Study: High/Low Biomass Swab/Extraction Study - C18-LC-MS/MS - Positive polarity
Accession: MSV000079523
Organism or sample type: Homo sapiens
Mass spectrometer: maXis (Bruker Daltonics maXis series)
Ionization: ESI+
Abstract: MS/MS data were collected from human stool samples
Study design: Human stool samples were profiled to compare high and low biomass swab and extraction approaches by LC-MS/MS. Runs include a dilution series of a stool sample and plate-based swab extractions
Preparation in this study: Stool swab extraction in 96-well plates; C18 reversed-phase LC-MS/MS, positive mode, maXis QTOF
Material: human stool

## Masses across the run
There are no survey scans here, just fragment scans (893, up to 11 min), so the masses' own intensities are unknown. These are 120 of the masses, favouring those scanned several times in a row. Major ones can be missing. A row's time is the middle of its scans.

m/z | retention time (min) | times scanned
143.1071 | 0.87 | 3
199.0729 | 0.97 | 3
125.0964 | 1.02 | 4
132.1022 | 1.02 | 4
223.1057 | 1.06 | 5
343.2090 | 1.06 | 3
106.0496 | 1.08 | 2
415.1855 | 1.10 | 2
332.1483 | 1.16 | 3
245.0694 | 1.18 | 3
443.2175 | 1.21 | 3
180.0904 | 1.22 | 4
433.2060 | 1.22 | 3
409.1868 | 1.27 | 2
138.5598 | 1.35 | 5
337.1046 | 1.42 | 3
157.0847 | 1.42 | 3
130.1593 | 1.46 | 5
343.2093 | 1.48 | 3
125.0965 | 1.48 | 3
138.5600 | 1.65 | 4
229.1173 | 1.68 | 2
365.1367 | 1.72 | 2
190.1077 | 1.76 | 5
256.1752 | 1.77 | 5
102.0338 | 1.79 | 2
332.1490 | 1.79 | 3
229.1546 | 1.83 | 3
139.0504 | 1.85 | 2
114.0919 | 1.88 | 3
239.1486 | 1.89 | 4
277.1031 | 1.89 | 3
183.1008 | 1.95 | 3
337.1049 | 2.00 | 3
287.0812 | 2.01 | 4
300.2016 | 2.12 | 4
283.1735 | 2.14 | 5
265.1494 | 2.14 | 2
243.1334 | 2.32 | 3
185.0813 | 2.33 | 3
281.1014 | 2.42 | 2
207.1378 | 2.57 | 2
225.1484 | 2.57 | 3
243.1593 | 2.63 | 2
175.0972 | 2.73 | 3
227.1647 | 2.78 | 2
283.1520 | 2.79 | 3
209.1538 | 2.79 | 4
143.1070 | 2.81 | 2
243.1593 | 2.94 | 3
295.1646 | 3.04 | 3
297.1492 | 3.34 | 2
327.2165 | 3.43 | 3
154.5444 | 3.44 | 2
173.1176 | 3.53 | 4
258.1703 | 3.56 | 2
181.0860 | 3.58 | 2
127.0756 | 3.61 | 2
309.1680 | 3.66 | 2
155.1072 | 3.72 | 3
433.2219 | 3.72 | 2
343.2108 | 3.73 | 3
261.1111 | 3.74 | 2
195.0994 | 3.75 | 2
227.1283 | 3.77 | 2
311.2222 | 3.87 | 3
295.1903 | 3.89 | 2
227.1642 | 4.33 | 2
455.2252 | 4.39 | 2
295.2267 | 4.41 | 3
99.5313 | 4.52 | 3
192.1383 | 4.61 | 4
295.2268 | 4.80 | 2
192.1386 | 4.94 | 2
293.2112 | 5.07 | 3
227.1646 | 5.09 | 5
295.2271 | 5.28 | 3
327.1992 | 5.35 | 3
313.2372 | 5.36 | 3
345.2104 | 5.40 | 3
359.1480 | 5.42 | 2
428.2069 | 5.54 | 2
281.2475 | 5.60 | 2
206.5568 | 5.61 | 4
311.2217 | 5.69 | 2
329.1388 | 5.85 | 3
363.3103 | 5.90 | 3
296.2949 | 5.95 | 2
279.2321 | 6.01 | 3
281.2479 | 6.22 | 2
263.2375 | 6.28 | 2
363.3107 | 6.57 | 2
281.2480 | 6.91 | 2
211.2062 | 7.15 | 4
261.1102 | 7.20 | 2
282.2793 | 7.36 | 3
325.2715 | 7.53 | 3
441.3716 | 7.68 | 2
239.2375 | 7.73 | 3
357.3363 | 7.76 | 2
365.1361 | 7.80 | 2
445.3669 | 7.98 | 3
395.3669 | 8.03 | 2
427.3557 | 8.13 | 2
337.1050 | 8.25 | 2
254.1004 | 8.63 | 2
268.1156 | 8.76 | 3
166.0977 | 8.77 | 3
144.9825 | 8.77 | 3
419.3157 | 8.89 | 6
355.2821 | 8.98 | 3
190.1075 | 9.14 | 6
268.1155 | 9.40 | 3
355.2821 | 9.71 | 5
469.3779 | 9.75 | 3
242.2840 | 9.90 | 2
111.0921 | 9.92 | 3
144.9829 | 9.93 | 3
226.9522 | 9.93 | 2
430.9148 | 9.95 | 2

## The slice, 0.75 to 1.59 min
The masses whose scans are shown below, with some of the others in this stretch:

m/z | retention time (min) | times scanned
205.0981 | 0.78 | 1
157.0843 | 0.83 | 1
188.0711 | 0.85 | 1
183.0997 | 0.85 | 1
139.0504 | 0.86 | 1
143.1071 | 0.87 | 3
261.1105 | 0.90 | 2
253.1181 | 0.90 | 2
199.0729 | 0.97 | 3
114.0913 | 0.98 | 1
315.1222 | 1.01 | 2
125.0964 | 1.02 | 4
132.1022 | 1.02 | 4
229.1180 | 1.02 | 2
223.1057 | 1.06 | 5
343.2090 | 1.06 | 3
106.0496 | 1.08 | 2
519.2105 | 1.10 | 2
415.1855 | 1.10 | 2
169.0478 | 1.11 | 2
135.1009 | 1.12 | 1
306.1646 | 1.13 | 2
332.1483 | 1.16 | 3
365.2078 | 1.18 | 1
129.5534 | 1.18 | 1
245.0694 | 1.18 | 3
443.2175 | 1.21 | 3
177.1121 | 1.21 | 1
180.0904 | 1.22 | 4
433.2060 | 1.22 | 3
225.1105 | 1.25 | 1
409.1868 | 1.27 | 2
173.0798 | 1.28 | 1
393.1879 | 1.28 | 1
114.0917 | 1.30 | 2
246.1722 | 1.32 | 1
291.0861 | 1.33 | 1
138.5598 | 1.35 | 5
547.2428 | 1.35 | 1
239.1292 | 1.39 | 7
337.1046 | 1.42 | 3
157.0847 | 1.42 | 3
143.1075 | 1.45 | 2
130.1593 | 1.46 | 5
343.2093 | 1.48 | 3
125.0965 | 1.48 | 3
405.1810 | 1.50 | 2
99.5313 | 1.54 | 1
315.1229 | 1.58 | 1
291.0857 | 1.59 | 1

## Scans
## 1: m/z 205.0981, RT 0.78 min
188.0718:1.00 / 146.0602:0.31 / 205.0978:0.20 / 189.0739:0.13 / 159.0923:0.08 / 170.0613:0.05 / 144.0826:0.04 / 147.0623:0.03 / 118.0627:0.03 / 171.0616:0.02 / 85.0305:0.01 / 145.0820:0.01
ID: Putatively Tryptophan (C11H12N2O2, [M+H]+): NC(Cc1c[nH]c2ccccc12)C(=O)O The isomer O=C(O)CNCc1c[nH]c2ccccc12 fits about as well.
Fragment ions:
  205.0978 = C11H13N2O2+ precursor
  188.0718 = C11H10NO2+
  170.0613 = C11H8NO+
  159.0923 = C10H11N2+
  146.0602 = C9H8NO+

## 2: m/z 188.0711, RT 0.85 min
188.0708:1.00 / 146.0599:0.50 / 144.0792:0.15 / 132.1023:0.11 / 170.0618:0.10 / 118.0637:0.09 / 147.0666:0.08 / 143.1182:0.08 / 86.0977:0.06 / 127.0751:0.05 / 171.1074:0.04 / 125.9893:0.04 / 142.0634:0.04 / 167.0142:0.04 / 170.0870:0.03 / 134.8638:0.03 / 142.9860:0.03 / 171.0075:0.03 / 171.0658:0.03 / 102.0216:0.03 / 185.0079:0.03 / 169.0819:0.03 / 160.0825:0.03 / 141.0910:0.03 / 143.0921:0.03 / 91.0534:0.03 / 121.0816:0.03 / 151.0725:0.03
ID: Elutes with scan 1, and together they fit one molecule, C11H12N2O2, as [M+H]+ there and [M+H-NH3]+ here. The ion is then C11H10NO2+.
Fragment ions:
  188.0708 = C11H10NO2+ precursor
  170.0618 = C11H8NO+
  146.0599 = C9H8NO+
  118.0637 = C8H8N+
  91.0534 = C7H7+

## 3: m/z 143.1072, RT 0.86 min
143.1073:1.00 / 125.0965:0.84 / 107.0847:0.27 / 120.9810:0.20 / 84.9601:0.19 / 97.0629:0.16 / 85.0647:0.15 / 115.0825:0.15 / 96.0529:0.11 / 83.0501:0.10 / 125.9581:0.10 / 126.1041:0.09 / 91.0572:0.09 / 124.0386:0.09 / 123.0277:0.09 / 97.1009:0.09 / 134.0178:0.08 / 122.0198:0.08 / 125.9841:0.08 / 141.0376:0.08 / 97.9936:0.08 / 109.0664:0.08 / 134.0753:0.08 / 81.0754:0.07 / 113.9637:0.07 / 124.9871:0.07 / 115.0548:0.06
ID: Ion formula C8H15O2+; adduct and structure open. (p = 0.99).
Fragment ions:
  143.1073 = C8H15O2+ precursor
  125.0965 = C8H13O+
  109.0664 = C7H9O+
  107.0847 = C8H11+
  97.1009 = C7H13+
  85.0647 = C5H9O+
  83.0501 = C5H7O+
Candidates for C8H14O2 [M+H]+, with the chance of each:
  24% CCCC1CCCC(=O)O1
  6% 4-butyloxolan-2-one, CCCCC1COC(=O)C1
  3% octa-1,7-diene-3,6-diol, C=CC(O)CCC(O)C=C
  67% other

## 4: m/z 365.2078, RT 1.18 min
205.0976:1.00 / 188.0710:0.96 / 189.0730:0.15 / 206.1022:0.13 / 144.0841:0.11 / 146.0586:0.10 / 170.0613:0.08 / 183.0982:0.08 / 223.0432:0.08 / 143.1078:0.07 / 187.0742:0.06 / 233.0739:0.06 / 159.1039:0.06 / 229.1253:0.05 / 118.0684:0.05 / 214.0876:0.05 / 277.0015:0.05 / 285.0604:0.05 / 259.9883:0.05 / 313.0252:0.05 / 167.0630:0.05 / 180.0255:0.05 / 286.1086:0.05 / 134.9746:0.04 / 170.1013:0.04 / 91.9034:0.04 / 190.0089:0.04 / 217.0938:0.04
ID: Best ion formula, uncertain: C19H29N2O5+. (p = 0.60).
Fragment ions:
  205.0976 = C11H13N2O2+
  188.0710 = C11H10NO2+
  187.0742 = C12H11O2+
  183.0982 = C5H15N2O5+
  170.0613 = C11H8NO+
  143.1078 = C8H15O2+

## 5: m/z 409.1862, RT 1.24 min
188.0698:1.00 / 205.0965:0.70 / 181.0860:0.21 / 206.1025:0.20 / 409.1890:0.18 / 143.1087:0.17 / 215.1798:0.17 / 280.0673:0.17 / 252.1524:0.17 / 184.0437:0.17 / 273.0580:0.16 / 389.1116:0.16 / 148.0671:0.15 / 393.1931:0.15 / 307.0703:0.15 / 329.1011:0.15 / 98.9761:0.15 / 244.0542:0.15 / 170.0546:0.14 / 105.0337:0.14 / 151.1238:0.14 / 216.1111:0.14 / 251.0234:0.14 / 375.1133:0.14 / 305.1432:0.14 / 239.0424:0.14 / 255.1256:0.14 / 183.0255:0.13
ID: Tentatively Tryptophan, NC(Cc1c[nH]c2ccccc12)C(=O)O (C11H12N2O2, [2M+H]+). This ion alone may not settle the call. (p = 0.60).
Fragment ions:
  409.1890 = C22H25N4O4+ precursor
  329.1011 = C19H13N4O2+
  307.0703 = C17H11N2O4+
  205.0965 = C11H13N2O2+
  188.0698 = C11H10NO2+
  181.0860 = C10H13O3+
  170.0546 = C6H8N3O3+
  151.1238 = C9H15N2+
  105.0337 = C7H5O+

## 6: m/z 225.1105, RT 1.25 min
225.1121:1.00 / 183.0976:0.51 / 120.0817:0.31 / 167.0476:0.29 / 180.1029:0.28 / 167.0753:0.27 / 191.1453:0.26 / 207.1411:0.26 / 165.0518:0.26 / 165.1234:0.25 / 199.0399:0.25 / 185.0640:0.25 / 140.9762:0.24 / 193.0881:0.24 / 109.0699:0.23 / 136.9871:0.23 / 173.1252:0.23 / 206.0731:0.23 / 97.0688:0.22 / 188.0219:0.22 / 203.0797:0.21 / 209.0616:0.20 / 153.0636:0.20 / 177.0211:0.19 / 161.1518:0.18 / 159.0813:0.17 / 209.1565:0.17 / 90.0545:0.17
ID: Small ions: 120.0817 C8H10N+, 90.0545 C3H8NO2+.

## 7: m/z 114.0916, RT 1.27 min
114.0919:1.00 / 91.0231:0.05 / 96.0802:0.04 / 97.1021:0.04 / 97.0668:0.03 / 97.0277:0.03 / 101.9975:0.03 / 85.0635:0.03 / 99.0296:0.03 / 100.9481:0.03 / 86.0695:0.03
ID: Likely formula C6H11NO ([M+H]+, ion C6H12NO+).

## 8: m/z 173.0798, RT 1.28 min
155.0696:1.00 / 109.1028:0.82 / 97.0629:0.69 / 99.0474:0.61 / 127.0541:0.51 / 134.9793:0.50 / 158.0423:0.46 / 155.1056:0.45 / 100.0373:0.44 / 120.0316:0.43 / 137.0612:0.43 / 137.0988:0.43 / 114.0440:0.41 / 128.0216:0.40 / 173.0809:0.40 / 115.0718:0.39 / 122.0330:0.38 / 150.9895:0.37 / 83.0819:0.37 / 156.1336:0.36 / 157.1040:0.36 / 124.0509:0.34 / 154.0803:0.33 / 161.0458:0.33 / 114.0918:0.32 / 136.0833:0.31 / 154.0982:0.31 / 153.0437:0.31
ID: Precursor loses H2O to 155.0696, C2H7N to 128.0216.

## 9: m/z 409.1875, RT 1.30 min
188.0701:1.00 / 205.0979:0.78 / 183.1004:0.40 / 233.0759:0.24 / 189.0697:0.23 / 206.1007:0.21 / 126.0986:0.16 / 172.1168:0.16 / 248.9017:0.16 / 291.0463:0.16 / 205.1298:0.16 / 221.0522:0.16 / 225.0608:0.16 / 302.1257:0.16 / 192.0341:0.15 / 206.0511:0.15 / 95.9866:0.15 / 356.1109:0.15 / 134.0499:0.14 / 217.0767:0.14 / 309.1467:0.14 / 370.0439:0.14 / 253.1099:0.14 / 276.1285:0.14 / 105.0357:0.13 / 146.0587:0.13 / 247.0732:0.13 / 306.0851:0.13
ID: Tentatively Tryptophan, NC(Cc1c[nH]c2ccccc12)C(=O)O (C11H12N2O2, [2M+H]+). This ion alone may not settle the call. (p = 0.54).
Fragment ions:
  309.1467 = C20H21O3+
  306.0851 = C17H12N3O3+
  253.1099 = C14H13N4O+
  225.0608 = C8H9N4O4+
  217.0767 = C15H9N2+
  205.1298 = C7H17N4O3+
  205.0979 = C11H13N2O2+
  189.0697 = C15H9+
  188.0701 = C11H10NO2+

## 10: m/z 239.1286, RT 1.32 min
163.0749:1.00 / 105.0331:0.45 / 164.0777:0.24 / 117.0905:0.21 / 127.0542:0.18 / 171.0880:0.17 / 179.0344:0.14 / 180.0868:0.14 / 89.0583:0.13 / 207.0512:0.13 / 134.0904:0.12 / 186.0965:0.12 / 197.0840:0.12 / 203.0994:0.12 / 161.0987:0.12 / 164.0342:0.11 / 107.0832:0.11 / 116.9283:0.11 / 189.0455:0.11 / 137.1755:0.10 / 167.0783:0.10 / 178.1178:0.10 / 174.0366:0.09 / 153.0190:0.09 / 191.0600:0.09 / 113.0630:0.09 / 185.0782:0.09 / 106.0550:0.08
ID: Likely formula C13H18O4 ([M+H]+, ion C13H19O4+). (p = 0.78).
Fragment ions:
  163.0749 = C10H11O2+
  153.0190 = C7H5O4+
  127.0542 = C10H7+
  117.0905 = C6H13O2+
  105.0331 = C7H5O+
  89.0583 = C4H9O2+
Candidates for C13H18O4 [M+H]+, with the chance of each:
  32% 1-(2-hydroxypropoxy)propan-2-yl benzoate, CC(O)COCC(C)OC(=O)c1ccccc1
  7% 1-(1-hydroxypropan-2-yloxy)propan-2-yl benzoate, CC(CO)OCC(C)OC(=O)c1ccccc1
  61% other

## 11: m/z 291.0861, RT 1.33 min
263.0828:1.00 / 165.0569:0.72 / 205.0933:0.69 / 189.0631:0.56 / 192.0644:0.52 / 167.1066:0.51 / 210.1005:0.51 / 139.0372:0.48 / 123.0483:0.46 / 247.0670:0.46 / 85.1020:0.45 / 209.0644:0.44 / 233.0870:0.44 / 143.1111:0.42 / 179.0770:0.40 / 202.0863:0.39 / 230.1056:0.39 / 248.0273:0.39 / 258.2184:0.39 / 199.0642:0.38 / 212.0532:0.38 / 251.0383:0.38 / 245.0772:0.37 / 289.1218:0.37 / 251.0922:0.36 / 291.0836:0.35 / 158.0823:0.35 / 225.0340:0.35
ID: Best ion formula, uncertain: C15H15O6+. A better scan would help confirm this. Much of the strong signal is not assigned to this ion.

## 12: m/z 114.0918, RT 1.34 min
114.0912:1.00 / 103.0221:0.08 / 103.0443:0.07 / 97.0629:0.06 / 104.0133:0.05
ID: Ion formula C6H12NO+; adduct and structure open.

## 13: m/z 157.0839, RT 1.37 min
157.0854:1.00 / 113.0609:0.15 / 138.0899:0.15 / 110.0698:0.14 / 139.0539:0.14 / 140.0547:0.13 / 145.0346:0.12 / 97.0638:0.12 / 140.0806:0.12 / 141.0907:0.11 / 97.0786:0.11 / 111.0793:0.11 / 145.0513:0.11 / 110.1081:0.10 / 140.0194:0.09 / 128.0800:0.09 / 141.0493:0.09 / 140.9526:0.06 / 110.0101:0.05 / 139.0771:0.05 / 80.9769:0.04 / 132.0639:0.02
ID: Precursor loses CH2O2 to 111.0793. Small ions: 113.0609 C6H9O2+.

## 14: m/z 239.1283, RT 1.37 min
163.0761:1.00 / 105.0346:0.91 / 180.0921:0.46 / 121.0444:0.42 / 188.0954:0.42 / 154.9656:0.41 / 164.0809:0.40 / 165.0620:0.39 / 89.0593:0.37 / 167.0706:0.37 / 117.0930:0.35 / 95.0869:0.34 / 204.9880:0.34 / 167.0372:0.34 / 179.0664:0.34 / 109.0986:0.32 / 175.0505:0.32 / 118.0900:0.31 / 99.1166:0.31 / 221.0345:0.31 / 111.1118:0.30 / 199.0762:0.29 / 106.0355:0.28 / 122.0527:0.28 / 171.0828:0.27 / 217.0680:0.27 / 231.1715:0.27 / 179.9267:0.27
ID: Best ion formula, uncertain: C13H19O4+. Much of the strong signal is not assigned to this ion.

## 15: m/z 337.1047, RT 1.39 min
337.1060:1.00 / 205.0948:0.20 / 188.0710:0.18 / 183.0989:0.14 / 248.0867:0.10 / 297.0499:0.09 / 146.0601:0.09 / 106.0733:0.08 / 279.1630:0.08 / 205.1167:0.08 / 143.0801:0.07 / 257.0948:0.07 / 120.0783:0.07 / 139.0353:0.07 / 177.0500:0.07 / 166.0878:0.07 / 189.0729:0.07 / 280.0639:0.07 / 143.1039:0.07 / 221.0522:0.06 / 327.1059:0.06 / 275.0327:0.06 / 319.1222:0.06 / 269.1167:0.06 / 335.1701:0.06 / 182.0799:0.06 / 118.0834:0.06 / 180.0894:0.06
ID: Best ion formula, uncertain: C18H18NaO5+. This ion alone may not settle the call.

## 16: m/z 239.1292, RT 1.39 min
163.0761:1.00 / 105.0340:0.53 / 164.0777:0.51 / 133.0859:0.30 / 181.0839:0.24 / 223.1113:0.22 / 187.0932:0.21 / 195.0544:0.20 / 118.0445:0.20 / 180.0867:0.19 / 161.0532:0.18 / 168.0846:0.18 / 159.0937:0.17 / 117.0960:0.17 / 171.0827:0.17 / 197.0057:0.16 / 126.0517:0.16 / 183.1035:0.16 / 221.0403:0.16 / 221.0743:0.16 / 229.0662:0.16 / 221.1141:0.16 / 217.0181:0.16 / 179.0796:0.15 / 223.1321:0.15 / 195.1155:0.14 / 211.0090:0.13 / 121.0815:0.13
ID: Best ion formula, uncertain: C13H19O4+. A better scan would help confirm this. Much of the strong signal is not assigned to this ion.

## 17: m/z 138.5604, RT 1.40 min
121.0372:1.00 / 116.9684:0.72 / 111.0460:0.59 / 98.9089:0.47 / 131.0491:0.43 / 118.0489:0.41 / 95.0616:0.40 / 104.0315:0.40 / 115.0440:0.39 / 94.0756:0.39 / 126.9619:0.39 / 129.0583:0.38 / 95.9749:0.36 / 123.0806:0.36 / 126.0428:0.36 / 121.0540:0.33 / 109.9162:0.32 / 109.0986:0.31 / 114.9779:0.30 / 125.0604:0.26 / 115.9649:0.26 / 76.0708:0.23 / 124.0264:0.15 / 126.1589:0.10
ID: Not annotated.

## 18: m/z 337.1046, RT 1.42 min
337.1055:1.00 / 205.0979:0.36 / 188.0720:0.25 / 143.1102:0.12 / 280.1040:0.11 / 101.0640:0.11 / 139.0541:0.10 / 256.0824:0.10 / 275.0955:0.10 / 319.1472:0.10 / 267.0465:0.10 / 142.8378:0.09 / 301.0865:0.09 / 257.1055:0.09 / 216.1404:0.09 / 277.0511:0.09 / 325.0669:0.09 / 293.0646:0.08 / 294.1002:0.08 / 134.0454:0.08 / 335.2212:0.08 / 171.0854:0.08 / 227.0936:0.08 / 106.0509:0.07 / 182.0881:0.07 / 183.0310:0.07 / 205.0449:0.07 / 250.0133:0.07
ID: Best ion formula, uncertain: C18H18NaO5+. This ion alone may not settle the call.

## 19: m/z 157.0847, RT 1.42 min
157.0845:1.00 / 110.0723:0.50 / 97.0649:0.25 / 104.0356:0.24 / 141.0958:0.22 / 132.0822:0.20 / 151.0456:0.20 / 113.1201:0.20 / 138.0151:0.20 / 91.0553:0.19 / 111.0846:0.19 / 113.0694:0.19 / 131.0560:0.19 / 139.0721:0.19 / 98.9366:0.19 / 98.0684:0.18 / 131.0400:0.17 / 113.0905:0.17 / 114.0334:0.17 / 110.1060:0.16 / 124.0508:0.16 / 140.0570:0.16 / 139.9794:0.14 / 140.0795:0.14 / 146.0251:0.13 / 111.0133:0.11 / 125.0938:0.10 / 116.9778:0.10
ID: Best ion formula, uncertain: C6H14NaO3+. This ion alone may not settle the call. Much of the strong signal is not assigned to this ion.

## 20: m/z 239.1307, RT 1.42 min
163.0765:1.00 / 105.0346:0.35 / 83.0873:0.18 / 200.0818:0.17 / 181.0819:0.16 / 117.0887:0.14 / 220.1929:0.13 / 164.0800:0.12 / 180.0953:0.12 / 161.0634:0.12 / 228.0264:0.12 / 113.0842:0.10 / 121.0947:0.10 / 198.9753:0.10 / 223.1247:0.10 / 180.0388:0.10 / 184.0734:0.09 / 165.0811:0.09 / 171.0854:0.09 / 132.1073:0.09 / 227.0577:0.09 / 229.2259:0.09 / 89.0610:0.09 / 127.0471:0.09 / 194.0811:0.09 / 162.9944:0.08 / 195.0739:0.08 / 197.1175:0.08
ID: Best ion formula, uncertain: C13H19O4+. A better scan would help confirm this.

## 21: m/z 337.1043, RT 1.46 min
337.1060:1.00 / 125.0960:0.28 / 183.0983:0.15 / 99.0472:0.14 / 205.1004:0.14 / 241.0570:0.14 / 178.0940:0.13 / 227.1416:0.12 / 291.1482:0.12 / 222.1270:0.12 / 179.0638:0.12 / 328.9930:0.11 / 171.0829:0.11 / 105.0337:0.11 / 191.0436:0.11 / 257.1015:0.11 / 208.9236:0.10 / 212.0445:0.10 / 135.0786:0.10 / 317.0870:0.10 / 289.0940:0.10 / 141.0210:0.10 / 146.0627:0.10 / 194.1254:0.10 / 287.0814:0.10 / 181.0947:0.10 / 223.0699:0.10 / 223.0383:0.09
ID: Ion formula C18H18NaO5+; adduct and structure open. This ion alone may not settle the call.

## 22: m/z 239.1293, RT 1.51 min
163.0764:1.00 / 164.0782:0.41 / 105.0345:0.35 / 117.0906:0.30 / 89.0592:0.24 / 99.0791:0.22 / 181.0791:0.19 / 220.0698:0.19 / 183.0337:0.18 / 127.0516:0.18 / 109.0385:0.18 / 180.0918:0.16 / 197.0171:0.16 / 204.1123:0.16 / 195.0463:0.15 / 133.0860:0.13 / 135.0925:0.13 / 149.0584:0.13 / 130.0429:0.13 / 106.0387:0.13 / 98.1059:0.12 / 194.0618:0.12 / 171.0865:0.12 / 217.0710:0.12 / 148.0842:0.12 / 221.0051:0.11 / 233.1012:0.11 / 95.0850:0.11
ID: Ion formula C13H19O4+; adduct and structure open. A better scan would help confirm this. Much of the strong signal is not assigned to this ion.

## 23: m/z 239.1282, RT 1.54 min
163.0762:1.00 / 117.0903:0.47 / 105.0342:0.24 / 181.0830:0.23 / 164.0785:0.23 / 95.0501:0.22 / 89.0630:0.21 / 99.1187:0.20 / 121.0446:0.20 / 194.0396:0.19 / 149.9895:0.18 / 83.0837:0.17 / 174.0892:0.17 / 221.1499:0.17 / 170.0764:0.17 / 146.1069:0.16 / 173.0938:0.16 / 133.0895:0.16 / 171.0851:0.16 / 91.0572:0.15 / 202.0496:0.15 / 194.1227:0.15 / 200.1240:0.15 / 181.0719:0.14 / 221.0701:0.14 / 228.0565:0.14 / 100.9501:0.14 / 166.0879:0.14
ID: Best ion formula, uncertain: C13H19O4+. Much of the strong signal is not assigned to this ion.

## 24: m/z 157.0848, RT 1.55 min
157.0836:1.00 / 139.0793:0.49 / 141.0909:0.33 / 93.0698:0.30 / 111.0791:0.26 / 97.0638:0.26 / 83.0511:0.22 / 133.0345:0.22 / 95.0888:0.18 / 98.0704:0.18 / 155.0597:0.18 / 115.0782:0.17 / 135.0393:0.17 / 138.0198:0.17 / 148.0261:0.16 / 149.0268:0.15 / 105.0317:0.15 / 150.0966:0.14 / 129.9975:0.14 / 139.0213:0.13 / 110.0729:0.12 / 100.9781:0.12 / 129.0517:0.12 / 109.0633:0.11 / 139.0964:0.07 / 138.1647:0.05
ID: Best ion formula, uncertain: C6H14NaO3+. This ion alone may not settle the call. Much of the strong signal is not assigned to this ion.

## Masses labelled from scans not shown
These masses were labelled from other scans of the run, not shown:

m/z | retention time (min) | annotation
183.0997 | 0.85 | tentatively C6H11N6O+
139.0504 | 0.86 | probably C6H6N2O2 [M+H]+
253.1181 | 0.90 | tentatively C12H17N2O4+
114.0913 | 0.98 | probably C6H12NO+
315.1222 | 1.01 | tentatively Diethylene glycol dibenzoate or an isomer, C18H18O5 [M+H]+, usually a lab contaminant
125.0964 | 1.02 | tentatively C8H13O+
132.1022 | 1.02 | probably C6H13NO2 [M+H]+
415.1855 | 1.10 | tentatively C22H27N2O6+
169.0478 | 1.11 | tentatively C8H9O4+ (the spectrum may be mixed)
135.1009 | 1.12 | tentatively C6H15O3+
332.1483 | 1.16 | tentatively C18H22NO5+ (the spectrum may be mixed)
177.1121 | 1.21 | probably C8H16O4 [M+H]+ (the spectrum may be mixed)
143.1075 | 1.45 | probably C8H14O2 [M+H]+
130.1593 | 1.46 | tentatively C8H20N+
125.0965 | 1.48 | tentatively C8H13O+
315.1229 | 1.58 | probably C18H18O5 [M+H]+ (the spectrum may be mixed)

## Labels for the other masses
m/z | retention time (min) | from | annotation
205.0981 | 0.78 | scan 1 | putatively Tryptophan or an isomer, C11H12N2O2 [M+H]+
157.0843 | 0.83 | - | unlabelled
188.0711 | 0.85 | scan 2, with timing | probably [M+H-NH3]+ of the molecule that gives 205.0981 (putatively Tryptophan or an isomer)
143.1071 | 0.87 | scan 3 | C8H15O2+
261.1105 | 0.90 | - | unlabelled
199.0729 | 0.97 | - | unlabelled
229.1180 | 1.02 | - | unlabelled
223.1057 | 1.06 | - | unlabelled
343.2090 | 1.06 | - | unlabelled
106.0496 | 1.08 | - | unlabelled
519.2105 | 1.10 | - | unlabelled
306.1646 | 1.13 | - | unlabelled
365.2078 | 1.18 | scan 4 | tentatively C19H29N2O5+
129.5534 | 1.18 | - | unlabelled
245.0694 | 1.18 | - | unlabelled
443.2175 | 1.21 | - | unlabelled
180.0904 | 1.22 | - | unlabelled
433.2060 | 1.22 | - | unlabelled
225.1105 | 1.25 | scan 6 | unlabelled
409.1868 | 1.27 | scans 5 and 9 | tentatively Tryptophan, C11H12N2O2 [2M+H]+
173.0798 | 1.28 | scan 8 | unlabelled
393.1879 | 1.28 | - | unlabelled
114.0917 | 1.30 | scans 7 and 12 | probably C6H11NO [M+H]+
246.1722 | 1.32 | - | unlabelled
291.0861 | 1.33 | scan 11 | tentatively C15H15O6+ (the spectrum may be mixed)
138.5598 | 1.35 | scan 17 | unlabelled
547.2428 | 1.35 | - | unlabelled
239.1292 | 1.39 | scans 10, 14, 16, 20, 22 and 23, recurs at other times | probably C13H18O4 [M+H]+ (perhaps background, or a peak's tail)
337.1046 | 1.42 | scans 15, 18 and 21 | tentatively C18H18NaO5+
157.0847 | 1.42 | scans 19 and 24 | tentatively C6H14NaO3+ (the spectrum may be mixed)
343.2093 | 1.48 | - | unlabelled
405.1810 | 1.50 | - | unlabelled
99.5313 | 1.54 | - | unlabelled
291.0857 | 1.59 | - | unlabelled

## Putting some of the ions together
- At 0.78 min, 2 masses probably come from one molecule, putatively Tryptophan or an isomer (C11H12N2O2): 205.0981 [M+H]+ and 188.0711 [M+H-NH3]+.